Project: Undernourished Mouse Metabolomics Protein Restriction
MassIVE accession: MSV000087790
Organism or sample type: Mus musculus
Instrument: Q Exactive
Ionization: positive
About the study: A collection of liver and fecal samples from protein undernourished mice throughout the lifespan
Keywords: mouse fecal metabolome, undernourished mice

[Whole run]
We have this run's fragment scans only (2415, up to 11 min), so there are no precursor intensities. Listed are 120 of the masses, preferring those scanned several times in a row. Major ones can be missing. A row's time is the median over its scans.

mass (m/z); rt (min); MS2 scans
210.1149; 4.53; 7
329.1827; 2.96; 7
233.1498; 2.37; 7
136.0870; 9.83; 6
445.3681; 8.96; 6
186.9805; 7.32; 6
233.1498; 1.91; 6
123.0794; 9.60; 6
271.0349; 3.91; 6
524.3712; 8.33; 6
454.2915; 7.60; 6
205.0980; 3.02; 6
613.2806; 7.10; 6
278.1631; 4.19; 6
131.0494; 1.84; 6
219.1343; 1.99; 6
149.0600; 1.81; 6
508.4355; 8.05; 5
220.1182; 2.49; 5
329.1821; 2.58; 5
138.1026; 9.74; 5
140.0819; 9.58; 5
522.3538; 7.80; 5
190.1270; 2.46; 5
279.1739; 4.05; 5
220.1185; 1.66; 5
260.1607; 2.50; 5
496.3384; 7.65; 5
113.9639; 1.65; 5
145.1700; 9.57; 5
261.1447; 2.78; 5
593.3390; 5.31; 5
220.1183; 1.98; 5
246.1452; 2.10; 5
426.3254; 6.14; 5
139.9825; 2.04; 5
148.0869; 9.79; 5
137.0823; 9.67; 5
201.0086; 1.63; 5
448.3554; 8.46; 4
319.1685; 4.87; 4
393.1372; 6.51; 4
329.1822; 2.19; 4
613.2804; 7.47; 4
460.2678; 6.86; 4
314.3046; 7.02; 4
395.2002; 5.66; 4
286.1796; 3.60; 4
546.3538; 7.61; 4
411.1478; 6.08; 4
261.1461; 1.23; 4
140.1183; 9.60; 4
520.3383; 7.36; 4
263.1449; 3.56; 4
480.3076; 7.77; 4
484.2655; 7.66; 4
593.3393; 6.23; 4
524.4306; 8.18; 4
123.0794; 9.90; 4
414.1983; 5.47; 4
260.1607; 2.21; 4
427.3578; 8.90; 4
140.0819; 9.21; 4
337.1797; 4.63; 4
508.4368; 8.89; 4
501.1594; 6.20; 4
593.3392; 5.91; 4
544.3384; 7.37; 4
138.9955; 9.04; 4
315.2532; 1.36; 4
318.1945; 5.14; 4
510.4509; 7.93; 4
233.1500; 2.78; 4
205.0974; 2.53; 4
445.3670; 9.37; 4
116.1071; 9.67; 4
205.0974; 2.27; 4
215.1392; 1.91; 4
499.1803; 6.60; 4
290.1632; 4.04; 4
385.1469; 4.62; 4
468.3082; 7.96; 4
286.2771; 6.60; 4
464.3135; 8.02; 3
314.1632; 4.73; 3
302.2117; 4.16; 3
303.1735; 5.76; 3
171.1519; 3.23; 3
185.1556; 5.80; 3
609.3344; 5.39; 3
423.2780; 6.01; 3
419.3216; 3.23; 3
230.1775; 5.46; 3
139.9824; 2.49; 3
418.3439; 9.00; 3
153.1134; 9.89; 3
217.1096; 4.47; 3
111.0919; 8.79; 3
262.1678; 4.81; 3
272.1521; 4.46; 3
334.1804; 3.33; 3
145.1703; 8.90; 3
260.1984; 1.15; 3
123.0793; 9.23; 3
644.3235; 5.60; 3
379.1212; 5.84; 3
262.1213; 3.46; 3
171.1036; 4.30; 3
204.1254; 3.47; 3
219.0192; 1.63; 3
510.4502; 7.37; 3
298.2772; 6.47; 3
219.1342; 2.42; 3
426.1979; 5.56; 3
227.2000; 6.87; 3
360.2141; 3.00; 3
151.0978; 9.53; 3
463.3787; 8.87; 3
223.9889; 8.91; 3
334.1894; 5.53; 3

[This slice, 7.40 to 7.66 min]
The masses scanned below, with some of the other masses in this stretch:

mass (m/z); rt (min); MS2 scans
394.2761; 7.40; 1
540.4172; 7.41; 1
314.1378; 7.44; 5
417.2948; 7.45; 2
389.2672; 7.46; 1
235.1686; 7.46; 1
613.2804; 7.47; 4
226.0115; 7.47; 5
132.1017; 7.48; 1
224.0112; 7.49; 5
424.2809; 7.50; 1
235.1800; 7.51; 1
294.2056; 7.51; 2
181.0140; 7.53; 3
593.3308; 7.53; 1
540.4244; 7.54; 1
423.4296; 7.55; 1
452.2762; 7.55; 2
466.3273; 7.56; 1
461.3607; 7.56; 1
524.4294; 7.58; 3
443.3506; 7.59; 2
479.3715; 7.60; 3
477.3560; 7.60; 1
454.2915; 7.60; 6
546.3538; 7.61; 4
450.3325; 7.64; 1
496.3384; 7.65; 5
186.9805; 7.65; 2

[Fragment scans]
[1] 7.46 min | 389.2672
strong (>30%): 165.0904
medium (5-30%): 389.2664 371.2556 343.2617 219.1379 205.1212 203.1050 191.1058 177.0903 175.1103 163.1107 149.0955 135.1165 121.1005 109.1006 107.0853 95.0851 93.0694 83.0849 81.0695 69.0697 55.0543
Likely formula C24H36O4 ([M+H]+, ion C24H37O4+). Confidence 0.87. Class: Prenol lipids.
Assigned peaks:
  m/z 389.2664 C24H37O4+ precursor
  m/z 371.2556 C24H35O3+ (loss of H2O)
  m/z 343.2617 C23H35O2+ (loss of CH2O2)
  m/z 219.1379 C14H19O2+ (loss of C10H18O2)
  m/z 205.1212 C13H17O2+ (loss of C11H20O2)
  m/z 203.1050 C13H15O2+ (loss of C11H22O2)
  m/z 191.1058 C12H15O2+ (loss of C12H22O2)
  m/z 177.0903 C11H13O2+
  m/z 175.1103 C12H15O+
  m/z 165.0904 C10H13O2+
  m/z 163.1107 C11H15O+
  m/z 149.0955 C10H13O+
  m/z 135.1165 C10H15+
  m/z 121.1005 C9H13+
  m/z 109.1006 C8H13+
  m/z 107.0853 C8H11+
  m/z 95.0851 C7H11+
  m/z 93.0694 C7H9+
  m/z 83.0849 C6H11+
  m/z 81.0695 C6H9+
  m/z 69.0697 C5H9+
  m/z 55.0543 C4H7+
Chance of each structure for C24H36O4 [M+H]+:
  CC(=CCCC(C)CCCC1(C)CCc2c(C)c(O)c(C)c(C)c2O1)C(=O)O (in silico), p=0.15
  something else, p=0.85

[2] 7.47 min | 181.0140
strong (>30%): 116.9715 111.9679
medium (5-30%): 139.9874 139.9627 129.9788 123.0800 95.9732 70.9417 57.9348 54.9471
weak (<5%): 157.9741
Reads as inorganic or metal-containing ion. Confidence 0.80.

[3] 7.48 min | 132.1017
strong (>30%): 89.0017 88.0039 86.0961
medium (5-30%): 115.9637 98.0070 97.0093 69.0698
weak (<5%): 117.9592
The ion is C6H14NO2+. May be an in-source fragment. Much of the strong signal is not assigned to this ion.

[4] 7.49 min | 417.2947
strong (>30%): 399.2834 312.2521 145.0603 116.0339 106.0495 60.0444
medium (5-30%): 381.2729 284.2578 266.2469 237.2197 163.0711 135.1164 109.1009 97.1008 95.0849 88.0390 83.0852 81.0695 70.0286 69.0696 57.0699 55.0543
Likely formula C21H40N2O6 ([M+H]+, ion C21H41N2O6+). This scan alone may not settle the call. Confidence 0.81.
Assigned peaks:
  m/z 399.2834 C21H39N2O5+ (loss of H2O)
  m/z 381.2729 C21H37N2O4+ (loss of 2 H2O)
  m/z 312.2521 C18H34NO3+ (loss of C3H7NO3)
  m/z 284.2578 C17H34NO2+ (loss of C4H7NO4)
  m/z 266.2469 C17H32NO+ (loss of C4H9NO5)
  m/z 237.2197 C16H29O+ (loss of C5H12N2O5)
  m/z 163.0711 C5H11N2O4+
  m/z 145.0603 C5H9N2O3+
  m/z 135.1164 C10H15+
  m/z 116.0339 C4H6NO3+
  m/z 109.1009 C8H13+
  m/z 106.0495 C3H8NO3+
  m/z 97.1008 C7H13+
  m/z 95.0849 C7H11+
  m/z 88.0390 C3H6NO2+
  m/z 83.0852 C6H11+
  m/z 81.0695 C6H9+
  m/z 70.0286 C3H4NO+
  m/z 69.0696 C5H9+
  m/z 60.0444 C2H6NO+
  m/z 57.0699 C4H9+
  m/z 55.0543 C4H7+
Chance of each structure for C21H40N2O6 [M+H]+:
  CCCCCCCCCCCCCC(O)CC(=O)NCC(=O)NC(CO)C(=O)O (in silico), p=0.12
  CC(C)CCCCCCCCCCC(O)CC(=O)NCC(=O)NC(CO)C(=O)O (in silico), p=0.05
  something else, p=0.83

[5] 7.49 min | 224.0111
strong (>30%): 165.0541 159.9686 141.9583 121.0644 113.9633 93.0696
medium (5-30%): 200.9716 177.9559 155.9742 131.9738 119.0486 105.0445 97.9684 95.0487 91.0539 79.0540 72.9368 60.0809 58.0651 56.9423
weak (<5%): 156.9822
Reads as inorganic or metal-containing ion. Confidence 0.80.

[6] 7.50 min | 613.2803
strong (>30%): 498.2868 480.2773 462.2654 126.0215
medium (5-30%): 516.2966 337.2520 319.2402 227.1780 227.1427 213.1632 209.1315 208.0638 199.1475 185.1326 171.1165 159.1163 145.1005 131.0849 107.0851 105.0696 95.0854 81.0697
Tentatively 3-Sulfocholyltaurine, CC(CCC(=O)NCCS(=O)(=O)O)C1CCC2C3C(O)CC4CC(OS(=O)(=O)O)CCC4(C)C3CC(O)C12C or a related isomer (C26H45NO10S2, [M+NH4]+). Confidence 0.52. Class: Steroids and steroid derivatives.
Assigned peaks:
  m/z 516.2966 C26H46NO7S+ (loss of H3NO3S)
  m/z 227.1427 C16H19O+
  m/z 213.1632 C16H21+
  m/z 208.0638 C7H14NO4S+
  m/z 199.1475 C15H19+
  m/z 185.1326 C14H17+
  m/z 171.1165 C13H15+
  m/z 159.1163 C12H15+
  m/z 145.1005 C11H13+
  m/z 131.0849 C10H11+
  m/z 126.0215 C2H8NO3S+
  m/z 107.0851 C8H11+
  m/z 105.0696 C8H9+
  m/z 95.0854 C7H11+
  m/z 81.0697 C6H9+
Chance of each structure for C26H45NO10S2 [M+NH4]+:
  3-Sulfocholyltaurine, CC(CCC(=O)NCCS(=O)(=O)O)C1CCC2C3C(O)CC4CC(OS(=O)(=O)O)CCC4(C)C3CC(O)C12C, p=0.26
  CC(CCC(=O)NCCS(=O)(=O)O)C1CCC2C3C(OS(=O)(=O)O)CC4CC(O)CCC4(C)C3CC(O)C12C, p=0.16
  something else, p=0.58

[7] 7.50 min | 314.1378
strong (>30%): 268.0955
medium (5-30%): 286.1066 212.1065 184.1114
Tentatively Coumarin 314, CCOC(=O)c1cc2cc3c4c(c2oc1=O)CCCN4CCC3 (C18H19NO4, [M+H]+). Confidence 0.52.
Assigned peaks:
  m/z 286.1066 C16H16NO4+ (loss of C2H4)
  m/z 268.0955 C16H14NO3+ (loss of C2H6O)
  m/z 212.1065 C14H14NO+ (loss of C4H6O3)
  m/z 184.1114 C13H14N+ (loss of C5H6O4)
Chance of each structure for C18H19NO4 [M+H]+:
  Coumarin 314, CCOC(=O)c1cc2cc3c4c(c2oc1=O)CCCN4CCC3, p=0.52
  something else, p=0.48

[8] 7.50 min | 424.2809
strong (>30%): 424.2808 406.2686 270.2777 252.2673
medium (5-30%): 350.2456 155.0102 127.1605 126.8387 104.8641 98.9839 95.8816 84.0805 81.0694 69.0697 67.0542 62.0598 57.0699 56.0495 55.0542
Likely formula C20H42NO6P ([M+H]+, ion C20H43NO6P+). Confidence 0.87. Class: Glycerophospholipids.
Assigned peaks:
  m/z 424.2808 C20H43NO6P+ precursor
  m/z 406.2686 C20H41NO5P+ (loss of H2O)
  m/z 350.2456 C17H37NO4P+ (loss of C3H6O2)
  m/z 270.2777 C17H36NO+ (loss of C3H7O5P)
  m/z 252.2673 C17H34N+ (loss of C3H9O6P)
  m/z 155.0102 C3H8O5P+
  m/z 98.9839 H4O4P+
  m/z 84.0805 C5H10N+
  m/z 81.0694 C6H9+
  m/z 69.0697 C5H9+
  m/z 67.0542 C5H7+
  m/z 62.0598 C2H8NO+
  m/z 57.0699 C4H9+
  m/z 56.0495 C3H6N+
  m/z 55.0542 C4H7+

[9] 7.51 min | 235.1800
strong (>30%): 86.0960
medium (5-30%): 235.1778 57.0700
Ion formula probably C14H23N2O+. This scan alone may not settle the call. Confidence 0.53.
Assigned peaks:
  m/z 235.1778 C14H23N2O+ precursor
  m/z 86.0960 C5H12N+ (loss of C9H11NO)
  m/z 57.0700 C4H9+ (loss of C10H14N2O)

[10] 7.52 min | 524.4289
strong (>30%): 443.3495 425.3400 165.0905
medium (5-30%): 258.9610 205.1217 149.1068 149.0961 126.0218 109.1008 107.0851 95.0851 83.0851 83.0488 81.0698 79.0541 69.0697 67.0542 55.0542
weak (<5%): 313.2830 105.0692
Likely formula C31H54O5 ([M+NH4]+, ion C31H58NO5+). Confidence 0.85.
Assigned peaks:
  m/z 443.3495 C29H47O3+
  m/z 425.3400 C29H45O2+
  m/z 205.1217 C13H17O2+
  m/z 165.0905 C10H13O2+
  m/z 149.0961 C10H13O+
  m/z 109.1008 C8H13+
  m/z 107.0851 C8H11+
  m/z 105.0692 C8H9+
  m/z 95.0851 C7H11+
  m/z 83.0851 C6H11+
  m/z 83.0488 C5H7O+
  m/z 81.0698 C6H9+
  m/z 79.0541 C6H7+
  m/z 69.0697 C5H9+
  m/z 67.0542 C5H7+
  m/z 55.0542 C4H7+

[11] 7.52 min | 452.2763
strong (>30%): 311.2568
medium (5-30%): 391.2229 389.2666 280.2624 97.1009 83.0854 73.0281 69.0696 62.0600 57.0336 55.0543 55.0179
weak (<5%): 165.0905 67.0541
Likely formula C21H42NO7P ([M+H]+, ion C21H43NO7P+). This scan alone may not settle the call. Confidence 0.82.
Assigned peaks:
  m/z 391.2229 C19H36O6P+ (loss of C2H7NO)
  m/z 311.2568 C19H35O3+ (loss of C2H8NO4P)
  m/z 280.2624 C18H34NO+ (loss of C3H9O6P)
  m/z 165.0905 C10H13O2+
  m/z 97.1009 C7H13+
  m/z 83.0854 C6H11+
  m/z 73.0281 C3H5O2+
  m/z 69.0696 C5H9+
  m/z 67.0541 C5H7+
  m/z 62.0600 C2H8NO+
  m/z 57.0336 C3H5O+
  m/z 55.0543 C4H7+
  m/z 55.0179 C3H3O+

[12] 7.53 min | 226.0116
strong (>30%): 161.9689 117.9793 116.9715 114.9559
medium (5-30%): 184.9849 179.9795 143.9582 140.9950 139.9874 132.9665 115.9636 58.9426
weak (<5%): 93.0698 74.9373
Reads as inorganic or metal-containing ion. Confidence 0.80.

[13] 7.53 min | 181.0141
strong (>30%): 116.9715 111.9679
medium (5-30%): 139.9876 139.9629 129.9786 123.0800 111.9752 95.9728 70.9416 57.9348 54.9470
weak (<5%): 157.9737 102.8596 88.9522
Reads as inorganic or metal-containing ion. Confidence 0.80.

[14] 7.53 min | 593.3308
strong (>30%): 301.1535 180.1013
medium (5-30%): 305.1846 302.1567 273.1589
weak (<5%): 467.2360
Likely formula C33H44N4O6 ([M+H]+, ion C33H45N4O6+). This scan alone may not settle the call. Confidence 0.71.
Assigned peaks:
  m/z 467.2360 C30H31N2O3+
  m/z 180.1013 C10H14NO2+
Chance of each structure for C33H44N4O6 [M+H]+:
  Urobilinogen, CCC1=C(C)C(Cc2[nH]c(Cc3[nH]c(CC4NC(=O)C(C)=C4CC)c(C)c3CCC(=O)O)c(CCC(=O)O)c2C)NC1=O, p=0.26
  something else, p=0.74

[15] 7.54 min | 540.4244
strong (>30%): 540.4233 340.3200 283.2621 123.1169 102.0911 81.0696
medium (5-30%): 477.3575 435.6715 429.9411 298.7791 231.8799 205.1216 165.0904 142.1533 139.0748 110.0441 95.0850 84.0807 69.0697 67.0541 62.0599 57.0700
Likely formula C31H57NO6 ([M+H]+, ion C31H58NO6+). Confidence 0.79.
Assigned peaks:
  m/z 540.4233 C31H58NO6+ precursor
  m/z 477.3575 C29H49O5+
  m/z 340.3200 C21H42NO2+
  m/z 283.2621 C18H35O2+
  m/z 205.1216 C13H17O2+
  m/z 165.0904 C10H13O2+
  m/z 139.0748 C8H11O2+
  m/z 123.1169 C9H15+
  m/z 110.0441 C2H8NO4+
  m/z 102.0911 C5H12NO+
  m/z 95.0850 C7H11+
  m/z 84.0807 C5H10N+
  m/z 81.0696 C6H9+
  m/z 69.0697 C5H9+
  m/z 67.0541 C5H7+
  m/z 62.0599 C2H8NO+
  m/z 57.0700 C4H9+
Chance of each structure for C31H57NO6 [M+H]+:
  CCCCCCCCCCCCCCCC(=O)OCCN1C(C)(C)CC(OC(=O)CCC(=O)O)CC1(C)C (in silico), p=0.18
  something else, p=0.82

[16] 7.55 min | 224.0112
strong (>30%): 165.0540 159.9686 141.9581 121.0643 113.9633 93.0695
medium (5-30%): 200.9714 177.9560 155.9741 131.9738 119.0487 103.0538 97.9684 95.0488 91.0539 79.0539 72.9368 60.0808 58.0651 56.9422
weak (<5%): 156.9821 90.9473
Reads as inorganic or metal-containing ion. Confidence 0.80.

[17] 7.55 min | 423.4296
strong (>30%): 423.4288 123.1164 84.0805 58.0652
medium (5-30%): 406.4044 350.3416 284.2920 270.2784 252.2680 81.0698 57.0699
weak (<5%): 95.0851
[M+H]+ of C27H54N2O; probably N-(2,2,6,6-tetramethylpiperidin-4-yl)octadecanamide, CCCCCCCCCCCCCCCCCC(=O)NC1CC(C)(C)NC(C)(C)C1 or a near isomer. Confidence 0.77.
Assigned peaks:
  m/z 423.4288 C27H55N2O+ precursor
  m/z 406.4044 C27H52NO+ (loss of NH3)
  m/z 350.3416 C23H44NO+ (loss of C4H11N)
  m/z 284.2920 C18H38NO+ (loss of C9H17N)
  m/z 270.2784 C17H36NO+ (loss of C10H19N)
  m/z 252.2680 C17H34N+ (loss of C10H21NO)
  m/z 123.1164 C9H15+
  m/z 95.0851 C7H11+
  m/z 84.0805 C5H10N+
  m/z 81.0698 C6H9+
  m/z 58.0652 C3H8N+
  m/z 57.0699 C4H9+

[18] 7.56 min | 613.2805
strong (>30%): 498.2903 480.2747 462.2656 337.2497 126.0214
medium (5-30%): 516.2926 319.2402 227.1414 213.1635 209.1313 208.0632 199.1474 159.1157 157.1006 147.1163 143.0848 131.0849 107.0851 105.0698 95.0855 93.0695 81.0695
Tentatively 3-Sulfocholyltaurine, CC(CCC(=O)NCCS(=O)(=O)O)C1CCC2C3C(O)CC4CC(OS(=O)(=O)O)CCC4(C)C3CC(O)C12C or a related isomer (C26H45NO10S2, [M+NH4]+). Confidence 0.52.
Assigned peaks:
  m/z 498.2903 C23H48NO6S2+ (loss of C3HNO4)
  m/z 213.1635 C16H21+
  m/z 208.0632 C7H14NO4S+
  m/z 199.1474 C15H19+
  m/z 159.1157 C12H15+
  m/z 157.1006 C12H13+
  m/z 147.1163 C11H15+
  m/z 143.0848 C11H11+
  m/z 131.0849 C10H11+
  m/z 126.0214 C2H8NO3S+
  m/z 107.0851 C8H11+
  m/z 105.0698 C8H9+
  m/z 95.0855 C7H11+
  m/z 93.0695 C7H9+
  m/z 81.0695 C6H9+
Chance of each structure for C26H45NO10S2 [M+NH4]+:
  3-Sulfocholyltaurine, CC(CCC(=O)NCCS(=O)(=O)O)C1CCC2C3C(O)CC4CC(OS(=O)(=O)O)CCC4(C)C3CC(O)C12C, p=0.26
  CC(CCC(=O)NCCS(=O)(=O)O)C1CCC2C3C(OS(=O)(=O)O)CC4CC(O)CCC4(C)C3CC(O)C12C, p=0.16
  something else, p=0.58

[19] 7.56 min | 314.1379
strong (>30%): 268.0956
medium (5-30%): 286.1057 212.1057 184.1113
Tentatively Coumarin 314, CCOC(=O)c1cc2cc3c4c(c2oc1=O)CCCN4CCC3 (C18H19NO4, [M+H]+). Confidence 0.52. Class: Coumarins and derivatives.
Assigned peaks:
  m/z 286.1057 C16H16NO4+ (loss of C2H4)
  m/z 268.0956 C16H14NO3+ (loss of C2H6O)
  m/z 212.1057 C14H14NO+ (loss of C4H6O3)
  m/z 184.1113 C13H14N+ (loss of C5H6O4)
Chance of each structure for C18H19NO4 [M+H]+:
  Coumarin 314, CCOC(=O)c1cc2cc3c4c(c2oc1=O)CCCN4CCC3, p=0.52
  something else, p=0.48

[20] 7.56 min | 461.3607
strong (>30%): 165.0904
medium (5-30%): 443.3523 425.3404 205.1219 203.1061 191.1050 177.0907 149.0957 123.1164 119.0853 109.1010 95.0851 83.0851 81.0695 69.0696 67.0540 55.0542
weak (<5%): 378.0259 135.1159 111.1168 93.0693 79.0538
Tentatively 13'-carboxy-alpha-tocopherol, Cc1c(C)c2c(c(C)c1O)CCC(C)(CCCC(C)CCCC(C)CCCC(C)C(=O)O)O2 or a related isomer (C29H48O4, [M+H]+). Confidence 0.51.
Assigned peaks:
  m/z 443.3523 C29H47O3+ (loss of H2O)
  m/z 425.3404 C29H45O2+ (loss of 2 H2O)
  m/z 205.1219 C13H17O2+
  m/z 203.1061 C13H15O2+
  m/z 191.1050 C12H15O2+
  m/z 177.0907 C11H13O2+
  m/z 165.0904 C10H13O2+
  m/z 149.0957 C10H13O+
  m/z 135.1159 C10H15+
  m/z 123.1164 C9H15+
  m/z 119.0853 C9H11+
  m/z 111.1168 C8H15+
  m/z 109.1010 C8H13+
  m/z 95.0851 C7H11+
  m/z 93.0693 C7H9+
  m/z 83.0851 C6H11+
  m/z 81.0695 C6H9+
  m/z 79.0538 C6H7+
  m/z 69.0696 C5H9+
  m/z 67.0540 C5H7+
  m/z 55.0542 C4H7+
Chance of each structure for C29H48O4 [M+H]+:
  13'-carboxy-alpha-tocopherol, Cc1c(C)c2c(c(C)c1O)CCC(C)(CCCC(C)CCCC(C)CCCC(C)C(=O)O)O2, p=0.33
  something else, p=0.67

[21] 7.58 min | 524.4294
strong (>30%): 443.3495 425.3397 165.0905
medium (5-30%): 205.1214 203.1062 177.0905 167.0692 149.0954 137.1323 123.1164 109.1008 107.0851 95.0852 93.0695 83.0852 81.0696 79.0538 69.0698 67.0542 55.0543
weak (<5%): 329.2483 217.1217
Likely formula C31H54O5 ([M+NH4]+, ion C31H58NO5+). Confidence 0.79.
Assigned peaks:
  m/z 443.3495 C29H47O3+
  m/z 425.3397 C29H45O2+
  m/z 217.1217 C14H17O2+
  m/z 205.1214 C13H17O2+
  m/z 203.1062 C13H15O2+
  m/z 177.0905 C11H13O2+
  m/z 167.0692 C9H11O3+
  m/z 165.0905 C10H13O2+
  m/z 149.0954 C10H13O+
  m/z 137.1323 C10H17+
  m/z 123.1164 C9H15+
  m/z 109.1008 C8H13+
  m/z 107.0851 C8H11+
  m/z 95.0852 C7H11+
  m/z 93.0695 C7H9+
  m/z 83.0852 C6H11+
  m/z 81.0696 C6H9+
  m/z 79.0538 C6H7+
  m/z 69.0698 C5H9+
  m/z 67.0542 C5H7+
  m/z 55.0543 C4H7+

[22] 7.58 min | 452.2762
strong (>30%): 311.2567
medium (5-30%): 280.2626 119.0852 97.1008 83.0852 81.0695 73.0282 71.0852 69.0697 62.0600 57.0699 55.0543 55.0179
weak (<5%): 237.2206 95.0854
Likely formula C21H42NO7P ([M+H]+, ion C21H43NO7P+). This scan alone may not settle the call. Confidence 0.81.
Assigned peaks:
  m/z 311.2567 C19H35O3+ (loss of C2H8NO4P)
  m/z 280.2626 C18H34NO+ (loss of C3H9O6P)
  m/z 237.2206 C16H29O+
  m/z 119.0852 C9H11+
  m/z 97.1008 C7H13+
  m/z 95.0854 C7H11+
  m/z 83.0852 C6H11+
  m/z 81.0695 C6H9+
  m/z 73.0282 C3H5O2+
  m/z 71.0852 C5H11+
  m/z 69.0697 C5H9+
  m/z 62.0600 C2H8NO+
  m/z 57.0699 C4H9+
  m/z 55.0543 C4H7+
  m/z 55.0179 C3H3O+

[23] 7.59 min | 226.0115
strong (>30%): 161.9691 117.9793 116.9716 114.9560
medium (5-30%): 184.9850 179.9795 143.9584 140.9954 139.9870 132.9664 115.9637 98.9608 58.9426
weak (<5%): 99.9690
Reads as inorganic or metal-containing ion. Confidence 0.80.

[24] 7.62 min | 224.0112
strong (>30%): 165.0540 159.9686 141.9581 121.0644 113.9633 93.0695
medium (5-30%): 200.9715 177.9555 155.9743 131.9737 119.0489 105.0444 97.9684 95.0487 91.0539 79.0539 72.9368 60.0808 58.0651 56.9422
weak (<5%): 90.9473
Reads as inorganic or metal-containing ion. Confidence 0.80.

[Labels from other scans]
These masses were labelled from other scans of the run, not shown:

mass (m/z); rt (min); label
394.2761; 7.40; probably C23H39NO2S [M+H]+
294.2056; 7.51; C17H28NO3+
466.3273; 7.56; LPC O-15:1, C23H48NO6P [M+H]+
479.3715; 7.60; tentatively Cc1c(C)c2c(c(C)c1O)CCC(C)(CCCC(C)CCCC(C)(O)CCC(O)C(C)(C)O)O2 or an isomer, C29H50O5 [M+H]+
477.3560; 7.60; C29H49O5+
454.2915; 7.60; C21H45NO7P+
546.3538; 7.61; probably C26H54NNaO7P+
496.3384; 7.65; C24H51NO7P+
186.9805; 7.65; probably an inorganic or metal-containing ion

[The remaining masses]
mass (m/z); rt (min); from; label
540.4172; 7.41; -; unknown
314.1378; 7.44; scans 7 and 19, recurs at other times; tentatively Coumarin 314, C18H19NO4 [M+H]+, usually a lab contaminant (perhaps background, or a peak's tail)
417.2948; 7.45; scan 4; probably C21H40N2O6 [M+H]+
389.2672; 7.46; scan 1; probably C24H36O4 [M+H]+
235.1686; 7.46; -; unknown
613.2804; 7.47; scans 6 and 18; tentatively 3-Sulfocholyltaurine or an isomer, C26H45NO10S2 [M+NH4]+
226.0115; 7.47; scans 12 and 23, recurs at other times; probably an inorganic or metal-containing ion (perhaps background, or a peak's tail)
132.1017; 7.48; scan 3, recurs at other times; probably C6H14NO2+ (the spectrum may be mixed) (perhaps background, or a peak's tail)
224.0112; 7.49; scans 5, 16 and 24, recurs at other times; probably an inorganic or metal-containing ion (perhaps background, or a peak's tail)
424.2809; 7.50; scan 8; probably C20H42NO6P [M+H]+
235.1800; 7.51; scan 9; tentatively C14H23N2O+
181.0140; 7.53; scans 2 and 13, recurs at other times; probably an inorganic or metal-containing ion (perhaps background, or a peak's tail)
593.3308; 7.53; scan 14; probably C33H44N4O6 [M+H]+
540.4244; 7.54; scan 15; probably C31H57NO6 [M+H]+
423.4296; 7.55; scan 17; likely N-(2,2,6,6-tetramethylpiperidin-4-yl)octadecanamide or an isomer, C27H54N2O [M+H]+, usually a lab contaminant
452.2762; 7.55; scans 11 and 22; probably C21H42NO7P [M+H]+
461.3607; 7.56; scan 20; tentatively 13'-carboxy-alpha-tocopherol or an isomer, C29H48O4 [M+H]+
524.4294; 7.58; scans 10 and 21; probably C31H54O5 [M+NH4]+
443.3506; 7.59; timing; probably [M+H-H2O]+ of the molecule that gives 461.3607 (tentatively 13'-carboxy-alpha-tocopherol or an isomer)
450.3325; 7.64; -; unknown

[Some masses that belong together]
- At 7.56 min, 2 masses probably come from one molecule, tentatively 13'-carboxy-alpha-tocopherol or an isomer (C29H48O4): 461.3607 [M+H]+ and 443.3506 [M+H-H2O]+.